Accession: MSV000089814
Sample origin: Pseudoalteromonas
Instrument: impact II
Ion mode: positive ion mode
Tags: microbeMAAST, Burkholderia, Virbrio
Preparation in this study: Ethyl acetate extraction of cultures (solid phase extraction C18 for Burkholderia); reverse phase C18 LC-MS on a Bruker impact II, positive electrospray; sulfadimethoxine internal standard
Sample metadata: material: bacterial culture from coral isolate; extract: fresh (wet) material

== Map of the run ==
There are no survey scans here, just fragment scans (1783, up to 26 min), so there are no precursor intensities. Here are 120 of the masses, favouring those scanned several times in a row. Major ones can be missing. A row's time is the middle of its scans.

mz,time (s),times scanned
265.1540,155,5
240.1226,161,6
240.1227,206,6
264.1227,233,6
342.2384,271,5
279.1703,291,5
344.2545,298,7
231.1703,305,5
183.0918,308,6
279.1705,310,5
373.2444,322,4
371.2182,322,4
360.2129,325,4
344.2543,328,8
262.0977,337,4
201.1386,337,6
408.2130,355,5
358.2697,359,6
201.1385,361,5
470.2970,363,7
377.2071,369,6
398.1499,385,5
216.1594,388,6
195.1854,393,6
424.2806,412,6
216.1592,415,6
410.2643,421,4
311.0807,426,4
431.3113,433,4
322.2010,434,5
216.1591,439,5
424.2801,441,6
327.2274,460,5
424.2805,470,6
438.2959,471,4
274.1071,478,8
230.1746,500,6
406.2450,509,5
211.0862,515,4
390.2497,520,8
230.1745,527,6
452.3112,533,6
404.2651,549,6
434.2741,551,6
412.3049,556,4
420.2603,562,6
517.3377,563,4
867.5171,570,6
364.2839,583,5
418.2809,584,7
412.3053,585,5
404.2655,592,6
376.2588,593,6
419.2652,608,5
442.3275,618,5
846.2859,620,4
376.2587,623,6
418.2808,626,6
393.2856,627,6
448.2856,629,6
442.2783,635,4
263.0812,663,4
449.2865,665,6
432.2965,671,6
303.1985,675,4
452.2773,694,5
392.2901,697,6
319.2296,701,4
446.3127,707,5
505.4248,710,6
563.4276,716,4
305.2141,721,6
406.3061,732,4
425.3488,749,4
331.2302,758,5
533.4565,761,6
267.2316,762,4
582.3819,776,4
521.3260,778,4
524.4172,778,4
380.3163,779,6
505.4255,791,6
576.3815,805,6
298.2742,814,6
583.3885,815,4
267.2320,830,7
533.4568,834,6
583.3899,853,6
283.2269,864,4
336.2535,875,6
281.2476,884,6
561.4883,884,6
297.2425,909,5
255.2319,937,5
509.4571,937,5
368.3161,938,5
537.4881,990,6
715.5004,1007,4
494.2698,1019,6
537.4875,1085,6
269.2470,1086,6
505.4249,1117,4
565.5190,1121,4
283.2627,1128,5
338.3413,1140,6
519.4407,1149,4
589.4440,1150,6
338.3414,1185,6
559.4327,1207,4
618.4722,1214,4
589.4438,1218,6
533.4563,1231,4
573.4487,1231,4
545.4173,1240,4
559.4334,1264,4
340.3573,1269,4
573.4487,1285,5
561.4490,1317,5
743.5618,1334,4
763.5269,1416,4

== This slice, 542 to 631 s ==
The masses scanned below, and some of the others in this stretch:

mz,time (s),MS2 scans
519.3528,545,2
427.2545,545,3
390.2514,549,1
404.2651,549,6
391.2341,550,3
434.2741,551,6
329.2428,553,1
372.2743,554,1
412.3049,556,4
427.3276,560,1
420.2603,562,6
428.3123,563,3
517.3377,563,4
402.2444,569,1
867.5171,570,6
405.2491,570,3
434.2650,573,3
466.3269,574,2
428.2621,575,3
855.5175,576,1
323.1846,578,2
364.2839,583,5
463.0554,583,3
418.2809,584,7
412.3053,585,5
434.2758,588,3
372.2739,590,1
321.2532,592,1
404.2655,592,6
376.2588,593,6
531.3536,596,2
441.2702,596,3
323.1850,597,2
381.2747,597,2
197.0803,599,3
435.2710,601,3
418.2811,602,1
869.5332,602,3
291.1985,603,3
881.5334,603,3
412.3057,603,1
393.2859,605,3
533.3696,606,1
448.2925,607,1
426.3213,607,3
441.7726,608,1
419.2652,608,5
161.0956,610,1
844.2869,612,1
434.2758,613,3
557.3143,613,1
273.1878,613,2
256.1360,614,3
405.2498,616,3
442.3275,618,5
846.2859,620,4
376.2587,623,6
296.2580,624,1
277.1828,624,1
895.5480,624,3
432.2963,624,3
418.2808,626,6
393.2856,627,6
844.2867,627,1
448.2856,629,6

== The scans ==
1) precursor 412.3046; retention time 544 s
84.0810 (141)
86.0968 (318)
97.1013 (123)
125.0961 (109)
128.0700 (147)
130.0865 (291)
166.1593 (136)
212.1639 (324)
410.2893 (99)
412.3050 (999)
By mass alone: 166.1593 C11H20N+, 130.0865 C6H12NO2+, 125.0961 C8H13O+, 97.1013 C7H13+, 86.0968 C5H12N+, 84.0810 C5H10N+. Candidate ion formulas, none certain: C23H42NO5+, score 0.42. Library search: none.

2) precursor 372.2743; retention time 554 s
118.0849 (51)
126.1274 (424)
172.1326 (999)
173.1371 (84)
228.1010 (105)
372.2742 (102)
Candidate ion formulas, none certain: C20H38NO5+, score 0.58. If C20H38NO5+: peaks explained: 172.1326 C9H18NO2+, 126.1274 C8H16N+. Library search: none.

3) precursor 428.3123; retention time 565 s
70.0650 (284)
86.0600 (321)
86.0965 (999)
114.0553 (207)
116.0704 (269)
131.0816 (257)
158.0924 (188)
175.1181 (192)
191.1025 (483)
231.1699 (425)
C22H42N3O5+; most likely C22H41N3O5 as [M+H]+. No structure assigned. Likely class: Carboxylic acids and derivatives. A better scan would help confirm this.
Assigned peaks: 70.0650 C4H8N+; 86.0600 C4H8NO+; 86.0965 C5H12N+; 114.0553 C5H8NO2+; 116.0704 C5H10NO2+; 131.0816 C5H11N2O2+; 158.0924 C6H12N3O2+; 191.1025 C7H15N2O4+; 231.1699 C11H23N2O3+

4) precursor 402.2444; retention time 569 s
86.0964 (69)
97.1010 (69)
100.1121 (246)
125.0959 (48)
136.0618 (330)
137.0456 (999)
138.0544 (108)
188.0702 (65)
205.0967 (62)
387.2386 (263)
By mass alone: 137.0456 C5H5N4O+, 136.0618 C5H6N5+, 100.1121 C6H14N+, 97.1010 C7H13+, 86.0964 C5H12N+. No confident formula. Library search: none.

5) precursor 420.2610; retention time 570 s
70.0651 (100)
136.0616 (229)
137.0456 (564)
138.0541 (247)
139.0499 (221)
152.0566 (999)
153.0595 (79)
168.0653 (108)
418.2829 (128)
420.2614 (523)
C21H34N5O4+; most likely C21H33N5O4 as [M+H]+. No structure assigned.
Ranked candidates for C21H33N5O4 [M+H]+: O=C(O)CCCCCCCCCCCCCCC(=O)Nc1nc2[nH]cnc2c(=O)[nH]1 (in silico) 0.16; CCCCCC(=O)CC(CC(=O)CCCCC)OCn1cnc2c(=O)[nH]c(N)nc21 0.03; something else 0.81
Assigned peaks: 70.0651 C4H8N+; 136.0616 C5H6N5+; 137.0456 C5H5N4O+; 138.0541 C7H8NO2+; 139.0499 C6H7N2O2+; 152.0566 C5H6N5O+; 168.0653 C8H10NO3+; 420.2614 C21H34N5O4+ (precursor)

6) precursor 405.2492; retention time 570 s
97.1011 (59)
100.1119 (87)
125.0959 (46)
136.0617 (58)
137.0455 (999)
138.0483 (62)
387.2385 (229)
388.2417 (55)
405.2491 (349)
C21H33N4O4+; most likely C21H32N4O4 as [M+H]+. No structure assigned.
Ranked candidates for C21H32N4O4 [M+H]+: O=C(O)CCCCCCCCCCCCCCC(=O)n1cnc2c(=O)[nH]cnc21 (in silico) 0.07; CCCCCCC(C(=O)CCCCCCCC(=O)O)n1cnc2c(=O)[nH]cnc21 (in silico) 0.03; something else 0.90
Assigned peaks: 97.1011 C7H13+; 100.1119 C6H14N+; 125.0959 C8H13O+; 137.0455 C5H5N4O+; 387.2385 C21H31N4O3+ loss of H2O; 405.2491 C21H33N4O4+ (precursor)

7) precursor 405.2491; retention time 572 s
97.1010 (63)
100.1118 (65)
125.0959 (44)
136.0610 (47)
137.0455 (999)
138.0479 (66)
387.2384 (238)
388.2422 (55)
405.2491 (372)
C21H33N4O4+; most likely C21H32N4O4 as [M+H]+. No structure assigned.
Ranked candidates for C21H32N4O4 [M+H]+: O=C(O)CCCCCCCCCCCCCCC(=O)n1cnc2c(=O)[nH]cnc21 (in silico) 0.07; CCCCCCC(C(=O)CCCCCCCC(=O)O)n1cnc2c(=O)[nH]cnc21 (in silico) 0.03; something else 0.90
Assigned peaks: 97.1010 C7H13+; 100.1118 C6H14N+; 125.0959 C8H13O+; 136.0610 C4H10NO4+; 137.0455 C5H5N4O+; 387.2384 C21H31N4O3+ loss of H2O; 405.2491 C21H33N4O4+ (precursor)

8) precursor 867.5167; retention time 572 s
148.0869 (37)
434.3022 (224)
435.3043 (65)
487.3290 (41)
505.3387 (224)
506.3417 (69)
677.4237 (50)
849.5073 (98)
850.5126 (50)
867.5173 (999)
Losses from the precursor: H2O to 849.5073. By mass alone: 148.0869 C8H10N3+. No confident formula. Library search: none.

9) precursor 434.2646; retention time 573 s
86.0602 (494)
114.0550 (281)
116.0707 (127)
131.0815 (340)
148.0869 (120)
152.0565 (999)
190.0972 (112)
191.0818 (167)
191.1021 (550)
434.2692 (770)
By mass alone: 148.0869 C8H10N3+, 131.0815 C5H11N2O2+, 116.0707 C5H10NO2+, 114.0550 C5H8NO2+, 86.0602 C4H8NO+. No confident formula. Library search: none.

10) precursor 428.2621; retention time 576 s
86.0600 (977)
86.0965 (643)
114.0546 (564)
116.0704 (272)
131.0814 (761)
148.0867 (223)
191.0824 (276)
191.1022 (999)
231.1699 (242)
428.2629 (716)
Ion formula probably C18H34N7O5+. This spectrum alone may not be enough to confirm it.
Assigned peaks: 86.0600 C4H8NO+; 86.0965 C5H12N+; 114.0546 C5H8NO2+; 116.0704 C5H10NO2+; 131.0814 C5H11N2O2+; 148.0867 C8H10N3+; 191.0824 C10H11N2O2+; 191.1022 C7H15N2O4+; 231.1699 C11H23N2O3+; 428.2629 C18H34N7O5+ (precursor)

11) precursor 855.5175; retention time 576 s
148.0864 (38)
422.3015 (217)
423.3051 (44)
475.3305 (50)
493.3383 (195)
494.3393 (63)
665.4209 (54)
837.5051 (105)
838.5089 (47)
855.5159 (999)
Losses from the precursor: H2O to 837.5051. By mass alone: 148.0864 C8H10N3+. No confident formula. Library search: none.

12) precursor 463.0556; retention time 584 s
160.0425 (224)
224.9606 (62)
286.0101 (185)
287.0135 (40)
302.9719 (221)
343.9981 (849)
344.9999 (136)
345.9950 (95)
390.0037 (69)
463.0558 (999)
Ion formula probably C19H19N4O4S3+.
Ranked candidates for C19H18N4O4S3 [M+H]+: O=C(NCC(O)CO)C1CSC(c2csc(-c3csc(-c4ccccc4O)n3)n2)=N1 (in silico) 0.17; something else 0.83
Assigned peaks: 160.0425 C6H10NO2S+; 286.0101 C13H8N3OS2+; 302.9719 C13H7N2OS3+; 343.9981 C15H10N3OS3+; 345.9950 C14H8N3O4S2+; 390.0037 C16H12N3O3S3+ loss of C3H7NO; 463.0558 C19H19N4O4S3+ (precursor)

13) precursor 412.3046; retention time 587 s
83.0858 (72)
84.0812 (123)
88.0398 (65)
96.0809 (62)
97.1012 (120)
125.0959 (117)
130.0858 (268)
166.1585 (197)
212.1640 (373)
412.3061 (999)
By mass alone: 166.1585 C11H20N+, 125.0959 C8H13O+, 97.1012 C7H13+, 96.0809 C6H10N+, 88.0398 C3H6NO2+, 84.0812 C5H10N+, 83.0858 C6H11+. Candidate ion formulas, none certain: C23H42NO5+, score 0.49. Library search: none.

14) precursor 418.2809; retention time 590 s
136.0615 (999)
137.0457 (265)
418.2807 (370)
C22H36N5O3+; most likely C22H35N5O3 as [M+H]+. No structure assigned.
Ranked candidates for C22H35N5O3 [M+H]+: O=C(O)CCCCCCCCCCCCCCCC(=O)Nc1ncnc2nc[nH]c12 (in silico) 0.16; CCCCCCCCCCCC(=O)Nc1ncnc2c1ncn2C1CCC(CO)O1 0.07; something else 0.77
Assigned peaks: 136.0615 C5H6N5+; 137.0457 C5H5N4O+; 418.2807 C22H36N5O3+ (precursor)

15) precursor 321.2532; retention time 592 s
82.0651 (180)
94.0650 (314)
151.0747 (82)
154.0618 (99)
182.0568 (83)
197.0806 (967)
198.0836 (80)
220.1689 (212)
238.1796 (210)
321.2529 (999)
Ion formula probably C19H33N2O2+. A better scan would help confirm this.

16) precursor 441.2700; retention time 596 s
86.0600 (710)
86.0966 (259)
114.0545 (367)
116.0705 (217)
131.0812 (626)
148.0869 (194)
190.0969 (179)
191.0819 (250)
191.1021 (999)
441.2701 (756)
By mass alone: 148.0869 C8H10N3+, 131.0812 C5H11N2O2+, 116.0705 C5H10NO2+, 114.0545 C5H8NO2+, 86.0966 C5H12N+, 86.0600 C4H8NO+. No confident formula. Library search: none.

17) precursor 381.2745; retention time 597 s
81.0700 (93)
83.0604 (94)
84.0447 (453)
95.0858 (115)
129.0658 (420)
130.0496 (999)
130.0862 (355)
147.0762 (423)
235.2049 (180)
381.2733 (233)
Composition C21H37N2O4+; not identified further. Likely class: Carboxylic acids and derivatives.
Assigned peaks: 81.0700 C6H9+; 83.0604 C4H7N2+; 84.0447 C4H6NO+; 95.0858 C7H11+; 129.0658 C5H9N2O2+; 130.0496 C5H8NO3+; 130.0862 C6H12NO2+; 147.0762 C5H11N2O3+; 235.2049 C16H27O+; 381.2733 C21H37N2O4+ (precursor)

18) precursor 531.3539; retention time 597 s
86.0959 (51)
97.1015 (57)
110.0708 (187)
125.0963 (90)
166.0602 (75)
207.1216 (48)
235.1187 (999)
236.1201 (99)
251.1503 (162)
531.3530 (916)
By mass alone: 125.0963 C8H13O+, 110.0708 C5H8N3+, 97.1015 C7H13+, 86.0959 C5H12N+. Candidate ion formulas, none certain: C29H47N4O5+, score 0.15. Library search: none.

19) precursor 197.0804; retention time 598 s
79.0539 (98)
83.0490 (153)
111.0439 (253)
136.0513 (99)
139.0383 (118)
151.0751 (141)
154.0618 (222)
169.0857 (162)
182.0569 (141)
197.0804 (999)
C10H13O4+; most likely C10H12O4 as [M+H]+. No structure assigned.
Assigned peaks: 79.0539 C6H7+; 83.0490 C5H7O+; 111.0439 C6H7O2+ loss of C4H6O2; 136.0513 C8H8O2+•; 139.0383 C7H7O3+ loss of C3H6O; 151.0751 C9H11O2+ loss of CH2O2; 154.0618 C8H10O3+•; 169.0857 C9H13O3+ loss of CO; 182.0569 C9H10O4+•; 197.0804 C10H13O4+ (precursor)

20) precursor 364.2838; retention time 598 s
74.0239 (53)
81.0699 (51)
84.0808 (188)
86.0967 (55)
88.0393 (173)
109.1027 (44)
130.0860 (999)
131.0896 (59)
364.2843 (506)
Composition C22H38NO3+; not identified further.
Assigned peaks: 74.0239 C2H4NO2+; 81.0699 C6H9+; 84.0808 C5H10N+; 86.0967 C5H12N+; 88.0393 C3H6NO2+; 130.0860 C6H12NO2+; 364.2843 C22H38NO3+ (precursor)

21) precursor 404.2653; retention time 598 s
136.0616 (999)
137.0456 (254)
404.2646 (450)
C21H34N5O3+; most likely C21H33N5O3 as [M+H]+. No structure assigned. Likely class: Imidazopyrimidines.
Ranked candidates for C21H33N5O3 [M+H]+: O=C(O)CCCCCCCCCCCCCCC(=O)Nc1ncnc2nc[nH]c12 (in silico) 0.20; something else 0.80
Assigned peaks: 136.0616 C5H6N5+; 137.0456 C5H5N4O+; 404.2646 C21H34N5O3+ (precursor)

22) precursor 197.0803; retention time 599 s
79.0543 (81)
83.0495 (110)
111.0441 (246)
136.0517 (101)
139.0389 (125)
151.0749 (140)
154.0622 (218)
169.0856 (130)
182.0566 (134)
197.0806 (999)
C10H13O4+; most likely C10H12O4 as [M+H]+. No structure assigned.
Assigned peaks: 79.0543 C6H7+; 83.0495 C5H7O+; 111.0441 C6H7O2+ loss of C4H6O2; 136.0517 C8H8O2+•; 139.0389 C7H7O3+ loss of C3H6O; 151.0749 C9H11O2+ loss of CH2O2; 154.0622 C8H10O3+•; 169.0856 C9H13O3+ loss of CO; 182.0566 C9H10O4+•; 197.0806 C10H13O4+ (precursor)

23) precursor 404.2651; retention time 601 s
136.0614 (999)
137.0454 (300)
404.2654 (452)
C21H34N5O3+; most likely C21H33N5O3 as [M+H]+. No structure assigned. Likely class: Imidazopyrimidines.
Ranked candidates for C21H33N5O3 [M+H]+: O=C(O)CCCCCCCCCCCCCCC(=O)Nc1ncnc2nc[nH]c12 (in silico) 0.20; something else 0.80
Assigned peaks: 136.0614 C5H6N5+; 137.0454 C5H5N4O+; 404.2654 C21H34N5O3+ (precursor)

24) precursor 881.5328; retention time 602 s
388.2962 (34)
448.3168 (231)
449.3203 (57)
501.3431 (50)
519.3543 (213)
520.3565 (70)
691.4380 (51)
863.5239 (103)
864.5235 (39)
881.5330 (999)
Losses from the precursor: H2O to 863.5239. No confident formula. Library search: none.

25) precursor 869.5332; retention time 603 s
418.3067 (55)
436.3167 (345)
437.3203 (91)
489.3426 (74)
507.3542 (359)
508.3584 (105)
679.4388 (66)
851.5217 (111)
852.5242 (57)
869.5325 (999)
Losses from the precursor: H2O to 851.5217. No confident formula. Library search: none.

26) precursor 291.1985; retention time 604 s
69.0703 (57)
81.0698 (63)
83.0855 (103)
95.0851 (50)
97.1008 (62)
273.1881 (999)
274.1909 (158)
C15H31O3S+; most likely C15H30O3S as [M+H]+. No structure assigned.
Assigned peaks: 69.0703 C5H9+; 81.0698 C6H9+; 83.0855 C6H11+; 95.0851 C7H11+; 97.1008 C7H13+; 273.1881 C15H29O2S+ loss of H2O

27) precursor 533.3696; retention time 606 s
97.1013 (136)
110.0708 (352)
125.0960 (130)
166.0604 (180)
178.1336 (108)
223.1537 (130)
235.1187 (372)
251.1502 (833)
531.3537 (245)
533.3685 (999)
By mass alone: 125.0960 C8H13O+, 110.0708 C5H8N3+, 97.1013 C7H13+. Candidate ion formulas, none certain: C29H49N4O5+, score 0.17. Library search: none.

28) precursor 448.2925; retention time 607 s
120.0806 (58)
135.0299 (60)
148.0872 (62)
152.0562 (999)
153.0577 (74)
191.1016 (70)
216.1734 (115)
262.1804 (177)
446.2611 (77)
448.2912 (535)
C23H38N5O4+; most likely C23H37N5O4 as [M+H]+. No structure assigned. A better scan would help confirm this.
Ranked candidates for C23H37N5O4 [M+H]+: O=C(O)CCCCCCCCCCCCCCCCC(=O)Nc1nc2[nH]cnc2c(=O)[nH]1 (in silico) 0.13; something else 0.87
Assigned peaks: 120.0806 C8H10N+; 135.0299 C5H3N4O+; 148.0872 C8H10N3+; 152.0562 C5H6N5O+; 262.1804 C16H24NO2+; 448.2912 C23H38N5O4+ (precursor)

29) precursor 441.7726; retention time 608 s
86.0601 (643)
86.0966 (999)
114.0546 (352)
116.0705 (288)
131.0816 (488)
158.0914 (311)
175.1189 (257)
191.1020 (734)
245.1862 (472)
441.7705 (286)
By mass alone: 131.0816 C5H11N2O2+, 116.0705 C5H10NO2+, 114.0546 C5H8NO2+, 86.0966 C5H12N+, 86.0601 C4H8NO+. No confident formula. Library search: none.

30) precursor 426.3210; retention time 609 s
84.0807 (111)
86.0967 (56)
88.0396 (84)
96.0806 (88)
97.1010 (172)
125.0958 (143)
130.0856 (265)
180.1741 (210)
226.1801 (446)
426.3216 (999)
Formula only (level 4): ion C24H44NO5+; adduct uncertain.
Assigned peaks: 97.1010 C7H13+; 125.0958 C8H13O+; 180.1741 C12H22N+; 226.1801 C13H24NO2+; 426.3216 C24H44NO5+ (precursor)

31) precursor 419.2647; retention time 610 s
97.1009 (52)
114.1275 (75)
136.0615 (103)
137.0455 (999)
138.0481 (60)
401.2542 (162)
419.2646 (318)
Losses from the precursor: H2O to 401.2542. By mass alone: 136.0615 C5H6N5+, 114.1275 C7H16N+, 97.1009 C7H13+. Candidate ion formulas, none certain: C22H35N4O4+, score 0.48. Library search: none.

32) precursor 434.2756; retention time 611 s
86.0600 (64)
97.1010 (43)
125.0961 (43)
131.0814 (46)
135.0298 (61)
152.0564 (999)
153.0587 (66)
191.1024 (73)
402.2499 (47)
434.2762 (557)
C22H36N5O4+; most likely C22H35N5O4 as [M+H]+. No structure assigned.
Ranked candidates for C22H35N5O4 [M+H]+: O=C(O)CCCCCCCCCCCCCCCC(=O)Nc1nc2[nH]cnc2c(=O)[nH]1 (in silico) 0.19; something else 0.81
Assigned peaks: 86.0600 C4H8NO+; 97.1010 C7H13+; 125.0961 C8H13O+; 131.0814 C5H11N2O2+; 135.0298 C5H3N4O+; 152.0564 C5H6N5O+; 191.1024 C7H15N2O4+; 402.2499 C21H32N5O3+ loss of CH4O; 434.2762 C22H36N5O4+ (precursor)

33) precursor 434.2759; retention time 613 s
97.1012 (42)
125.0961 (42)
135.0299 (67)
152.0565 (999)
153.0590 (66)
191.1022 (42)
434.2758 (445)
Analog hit: a known compound | C=C1C(COC(=O)CCCCCCCC)C(O)CC1n1cnc2c(=O)[nH]c(N)nc21 | [M+H]+ | delta +16.0313 | +CH4. Likely C22H35N5O4, observed as [M+H]+. The link is tentative.
Assigned peaks: 97.1012 C7H13+; 125.0961 C8H13O+; 135.0299 C5H3N4O+; 152.0565 C5H6N5O+; 434.2758 C22H36N5O4+ (precursor)

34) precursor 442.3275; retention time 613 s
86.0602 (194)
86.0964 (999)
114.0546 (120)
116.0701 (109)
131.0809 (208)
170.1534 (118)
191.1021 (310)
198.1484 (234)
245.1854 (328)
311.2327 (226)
C23H44N3O5+; most likely C23H43N3O5 as [M+H]+. No structure assigned.
Assigned peaks: 86.0602 C4H8NO+; 86.0964 C5H12N+; 114.0546 C5H8NO2+; 116.0701 C5H10NO2+; 131.0809 C5H11N2O2+; 170.1534 C10H20NO+; 191.1021 C7H15N2O4+; 198.1484 C11H20NO2+; 245.1854 C12H25N2O3+; 311.2327 C17H31N2O3+

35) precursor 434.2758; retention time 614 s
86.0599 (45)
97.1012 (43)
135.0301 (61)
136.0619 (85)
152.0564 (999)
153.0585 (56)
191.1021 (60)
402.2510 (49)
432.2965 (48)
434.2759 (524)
C22H36N5O4+; most likely C22H35N5O4 as [M+H]+. No structure assigned.
Ranked candidates for C22H35N5O4 [M+H]+: O=C(O)CCCCCCCCCCCCCCCC(=O)Nc1nc2[nH]cnc2c(=O)[nH]1 (in silico) 0.19; something else 0.81
Assigned peaks: 86.0599 C4H8NO+; 97.1012 C7H13+; 135.0301 C5H3N4O+; 136.0619 C5H6N5+; 152.0564 C5H6N5O+; 191.1021 C7H15N2O4+; 402.2510 C21H32N5O3+ loss of CH4O; 434.2759 C22H36N5O4+ (precursor)

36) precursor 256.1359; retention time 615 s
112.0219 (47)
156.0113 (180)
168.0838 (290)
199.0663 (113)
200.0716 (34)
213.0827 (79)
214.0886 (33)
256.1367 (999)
C13H22NO2S+; most likely C13H21NO2S as [M+H]+. No structure assigned.
Ranked candidates for C13H21NO2S [M+H]+: 5-(dibutylamino)thiophene-2-carboxylic acid, CCCCN(CCCC)c1ccc(C(=O)O)s1 0.18; 4-(dibutylamino)thiophene-2-carboxylic acid, CCCCN(CCCC)c1csc(C(=O)O)c1 0.13; something else 0.69
Assigned peaks: 112.0219 C5H6NS+; 156.0113 C6H6NO2S+; 168.0838 C9H14NS+ loss of C4H8O2; 199.0663 C9H13NO2S+•; 213.0827 C10H15NO2S+•; 256.1367 C13H22NO2S+ (precursor)

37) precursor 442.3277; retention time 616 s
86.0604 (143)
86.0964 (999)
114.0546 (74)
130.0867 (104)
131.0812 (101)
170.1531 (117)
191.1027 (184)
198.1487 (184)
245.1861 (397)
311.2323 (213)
C23H44N3O5+; most likely C23H43N3O5 as [M+H]+. No structure assigned.
Assigned peaks: 86.0604 C4H8NO+; 86.0964 C5H12N+; 114.0546 C5H8NO2+; 130.0867 C6H12NO2+; 131.0812 C5H11N2O2+; 170.1531 C10H20NO+; 191.1027 C7H15N2O4+; 198.1487 C11H20NO2+; 245.1861 C12H25N2O3+; 311.2323 C17H31N2O3+

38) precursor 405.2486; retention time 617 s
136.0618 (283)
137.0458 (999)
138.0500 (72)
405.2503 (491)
By mass alone: 137.0458 C5H5N4O+, 136.0618 C5H6N5+. No confident formula. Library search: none.

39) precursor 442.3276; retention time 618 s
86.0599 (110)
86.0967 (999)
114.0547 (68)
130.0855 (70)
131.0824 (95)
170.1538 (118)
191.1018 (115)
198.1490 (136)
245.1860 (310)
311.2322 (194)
C23H44N3O5+; most likely C23H43N3O5 as [M+H]+. No structure assigned.
Assigned peaks: 86.0599 C4H8NO+; 86.0967 C5H12N+; 114.0547 C5H8NO2+; 130.0855 C6H12NO2+; 131.0824 C5H11N2O2+; 170.1538 C10H20NO+; 191.1018 C7H15N2O4+; 198.1490 C11H20NO2+; 245.1860 C12H25N2O3+; 311.2322 C17H31N2O3+

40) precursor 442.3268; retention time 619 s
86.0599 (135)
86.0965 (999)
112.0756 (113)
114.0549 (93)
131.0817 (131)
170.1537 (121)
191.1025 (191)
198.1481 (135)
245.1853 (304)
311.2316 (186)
C23H44N3O5+; most likely C23H43N3O5 as [M+H]+. No structure assigned.
Assigned peaks: 86.0599 C4H8NO+; 86.0965 C5H12N+; 112.0756 C6H10NO+; 114.0549 C5H8NO2+; 131.0817 C5H11N2O2+; 170.1537 C10H20NO+; 191.1025 C7H15N2O4+; 198.1481 C11H20NO2+; 245.1853 C12H25N2O3+

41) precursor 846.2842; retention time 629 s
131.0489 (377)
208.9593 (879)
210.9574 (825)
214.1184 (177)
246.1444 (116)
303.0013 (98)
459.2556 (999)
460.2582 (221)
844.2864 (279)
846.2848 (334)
Ion formula probably C38H51BrN7O10+. What was isolated is the M+2 isotope of that ion.

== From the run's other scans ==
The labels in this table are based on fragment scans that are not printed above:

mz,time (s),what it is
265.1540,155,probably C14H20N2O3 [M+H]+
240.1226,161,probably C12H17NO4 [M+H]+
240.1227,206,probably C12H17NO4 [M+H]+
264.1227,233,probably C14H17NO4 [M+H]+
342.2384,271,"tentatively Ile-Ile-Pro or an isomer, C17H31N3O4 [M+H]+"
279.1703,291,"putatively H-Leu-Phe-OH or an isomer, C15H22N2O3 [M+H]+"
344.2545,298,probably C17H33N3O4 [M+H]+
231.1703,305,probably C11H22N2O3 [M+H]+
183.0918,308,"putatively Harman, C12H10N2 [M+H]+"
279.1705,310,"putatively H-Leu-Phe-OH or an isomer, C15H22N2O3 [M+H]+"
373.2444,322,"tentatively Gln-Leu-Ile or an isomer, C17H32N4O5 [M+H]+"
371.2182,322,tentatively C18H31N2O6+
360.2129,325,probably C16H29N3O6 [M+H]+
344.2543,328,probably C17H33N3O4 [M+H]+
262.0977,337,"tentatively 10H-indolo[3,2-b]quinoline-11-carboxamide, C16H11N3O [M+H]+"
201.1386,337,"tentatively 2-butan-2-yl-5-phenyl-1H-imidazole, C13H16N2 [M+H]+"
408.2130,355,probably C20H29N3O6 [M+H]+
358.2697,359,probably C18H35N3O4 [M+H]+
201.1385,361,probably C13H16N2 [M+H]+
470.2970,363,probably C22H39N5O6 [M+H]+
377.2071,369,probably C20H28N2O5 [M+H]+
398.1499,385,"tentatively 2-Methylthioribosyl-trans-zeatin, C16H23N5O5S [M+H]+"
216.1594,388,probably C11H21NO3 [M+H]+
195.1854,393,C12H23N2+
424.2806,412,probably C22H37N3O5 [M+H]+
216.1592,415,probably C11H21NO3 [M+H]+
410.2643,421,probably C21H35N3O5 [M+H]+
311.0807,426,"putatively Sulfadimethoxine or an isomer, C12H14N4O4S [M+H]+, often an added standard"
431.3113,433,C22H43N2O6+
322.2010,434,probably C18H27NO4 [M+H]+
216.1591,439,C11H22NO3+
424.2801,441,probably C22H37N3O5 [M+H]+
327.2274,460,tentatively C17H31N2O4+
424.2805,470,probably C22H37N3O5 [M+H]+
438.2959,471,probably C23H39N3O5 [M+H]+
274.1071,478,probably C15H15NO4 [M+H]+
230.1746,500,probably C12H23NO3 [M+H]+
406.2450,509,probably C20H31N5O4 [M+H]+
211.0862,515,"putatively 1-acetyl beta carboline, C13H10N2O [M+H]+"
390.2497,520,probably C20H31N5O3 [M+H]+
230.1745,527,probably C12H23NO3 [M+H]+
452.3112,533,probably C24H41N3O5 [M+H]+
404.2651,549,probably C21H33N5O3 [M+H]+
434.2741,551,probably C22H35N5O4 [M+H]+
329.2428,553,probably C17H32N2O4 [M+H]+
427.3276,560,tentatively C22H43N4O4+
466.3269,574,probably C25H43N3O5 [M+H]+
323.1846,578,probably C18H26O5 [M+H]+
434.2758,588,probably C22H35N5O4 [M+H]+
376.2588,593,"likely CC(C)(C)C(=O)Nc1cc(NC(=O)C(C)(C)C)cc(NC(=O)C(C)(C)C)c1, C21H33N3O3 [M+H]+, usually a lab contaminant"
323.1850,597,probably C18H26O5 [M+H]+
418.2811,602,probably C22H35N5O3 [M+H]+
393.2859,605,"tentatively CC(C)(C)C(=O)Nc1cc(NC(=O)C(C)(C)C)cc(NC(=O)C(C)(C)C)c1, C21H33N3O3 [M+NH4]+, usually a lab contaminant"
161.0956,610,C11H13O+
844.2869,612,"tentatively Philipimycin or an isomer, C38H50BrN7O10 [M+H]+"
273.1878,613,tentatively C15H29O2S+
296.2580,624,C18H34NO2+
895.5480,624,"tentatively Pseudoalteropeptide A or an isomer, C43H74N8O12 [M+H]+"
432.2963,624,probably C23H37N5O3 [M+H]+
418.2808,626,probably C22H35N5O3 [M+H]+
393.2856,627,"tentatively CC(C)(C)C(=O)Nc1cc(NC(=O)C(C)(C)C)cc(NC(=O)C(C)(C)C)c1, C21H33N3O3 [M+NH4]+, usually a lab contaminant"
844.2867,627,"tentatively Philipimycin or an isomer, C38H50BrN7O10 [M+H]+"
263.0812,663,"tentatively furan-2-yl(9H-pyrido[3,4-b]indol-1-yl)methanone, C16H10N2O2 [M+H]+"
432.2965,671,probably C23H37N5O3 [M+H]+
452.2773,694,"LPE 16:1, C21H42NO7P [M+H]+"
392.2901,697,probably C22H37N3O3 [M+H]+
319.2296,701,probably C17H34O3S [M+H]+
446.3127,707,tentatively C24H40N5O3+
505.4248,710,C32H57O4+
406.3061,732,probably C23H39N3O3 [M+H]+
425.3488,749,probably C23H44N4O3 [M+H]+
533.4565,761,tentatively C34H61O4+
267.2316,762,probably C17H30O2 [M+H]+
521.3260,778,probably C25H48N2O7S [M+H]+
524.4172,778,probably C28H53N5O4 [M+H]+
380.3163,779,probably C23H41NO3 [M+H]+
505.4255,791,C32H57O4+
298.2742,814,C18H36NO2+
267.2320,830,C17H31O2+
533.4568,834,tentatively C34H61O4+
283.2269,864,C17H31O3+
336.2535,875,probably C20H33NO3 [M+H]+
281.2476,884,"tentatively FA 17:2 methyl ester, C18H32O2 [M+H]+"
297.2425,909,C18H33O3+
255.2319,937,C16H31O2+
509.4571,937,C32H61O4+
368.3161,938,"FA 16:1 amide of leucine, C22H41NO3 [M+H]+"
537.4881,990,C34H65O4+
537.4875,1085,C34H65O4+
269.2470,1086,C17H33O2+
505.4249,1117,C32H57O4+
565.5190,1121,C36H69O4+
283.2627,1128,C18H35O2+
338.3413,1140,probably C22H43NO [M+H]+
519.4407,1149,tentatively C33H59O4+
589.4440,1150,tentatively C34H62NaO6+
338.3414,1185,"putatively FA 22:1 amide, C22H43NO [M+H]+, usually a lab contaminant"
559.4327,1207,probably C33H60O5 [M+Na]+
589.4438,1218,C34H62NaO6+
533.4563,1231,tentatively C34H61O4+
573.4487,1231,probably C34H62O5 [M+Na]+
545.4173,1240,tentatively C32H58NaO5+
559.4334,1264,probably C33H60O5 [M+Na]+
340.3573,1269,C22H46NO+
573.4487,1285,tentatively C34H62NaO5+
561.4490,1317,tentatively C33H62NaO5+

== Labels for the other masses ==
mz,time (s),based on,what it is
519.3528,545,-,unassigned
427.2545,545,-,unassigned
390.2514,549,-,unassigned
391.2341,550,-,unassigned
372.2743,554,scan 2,unassigned
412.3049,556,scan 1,unassigned
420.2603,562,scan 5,probably C21H33N5O4 [M+H]+
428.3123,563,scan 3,probably C22H41N3O5 [M+H]+
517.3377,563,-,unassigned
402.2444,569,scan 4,unassigned
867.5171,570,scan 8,unassigned
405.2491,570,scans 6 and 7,probably C21H32N4O4 [M+H]+
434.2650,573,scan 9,unassigned
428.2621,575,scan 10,tentatively C18H34N7O5+
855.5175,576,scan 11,unassigned
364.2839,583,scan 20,C22H38NO3+
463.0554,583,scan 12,tentatively C19H19N4O4S3+
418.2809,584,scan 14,probably C22H35N5O3 [M+H]+
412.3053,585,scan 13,unassigned
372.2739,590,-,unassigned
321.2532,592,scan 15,tentatively C19H33N2O2+
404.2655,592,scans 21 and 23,probably C21H33N5O3 [M+H]+
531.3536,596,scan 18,unassigned
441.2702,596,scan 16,unassigned
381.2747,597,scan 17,C21H37N2O4+
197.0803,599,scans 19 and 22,probably C10H12O4 [M+H]+
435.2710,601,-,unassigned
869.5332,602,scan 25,unassigned
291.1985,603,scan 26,probably C15H30O3S [M+H]+
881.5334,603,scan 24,unassigned
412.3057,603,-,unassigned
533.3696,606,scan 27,unassigned
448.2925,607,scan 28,probably C23H37N5O4 [M+H]+
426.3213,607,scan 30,C24H44NO5+
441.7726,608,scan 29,unassigned
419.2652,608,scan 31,unassigned
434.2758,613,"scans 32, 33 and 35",probably C22H35N5O4 [M+H]+
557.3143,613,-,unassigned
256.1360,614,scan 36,probably C13H21NO2S [M+H]+
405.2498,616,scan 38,unassigned
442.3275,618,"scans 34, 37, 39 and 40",probably C23H43N3O5 [M+H]+
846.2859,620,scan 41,perhaps an isotope peak of C38H51BrN7O10+
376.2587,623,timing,"probably [M+H]+ of the molecule that gives 393.2856 (C21H33N3O3), usually a lab contaminant"
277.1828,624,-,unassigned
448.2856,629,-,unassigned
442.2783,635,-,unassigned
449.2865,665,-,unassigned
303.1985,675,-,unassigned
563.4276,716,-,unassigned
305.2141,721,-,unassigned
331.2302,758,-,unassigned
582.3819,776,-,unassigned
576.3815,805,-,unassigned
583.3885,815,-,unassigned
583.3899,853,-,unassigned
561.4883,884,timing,probably [2M+H]+ of the molecule that gives 281.2476 (tentatively FA 17:2 methyl ester)
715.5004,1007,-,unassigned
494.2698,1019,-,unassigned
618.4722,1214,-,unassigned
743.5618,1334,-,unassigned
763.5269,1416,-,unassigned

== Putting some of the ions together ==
- At 627 s, 2 masses probably come from one molecule, tentatively CC(C)(C)C(=O)Nc1cc(NC(=O)C(C)(C)C)cc(NC(=O)C(C)(C)C)c1 (C21H33N3O3), usually a lab contaminant: 393.2856 [M+NH4]+ and 376.2587 [M+H]+.
- At 884 s, 2 masses probably come from one molecule, tentatively FA 17:2 methyl ester (C18H32O2): 281.2476 [M+H]+ and 561.4883 [2M+H]+.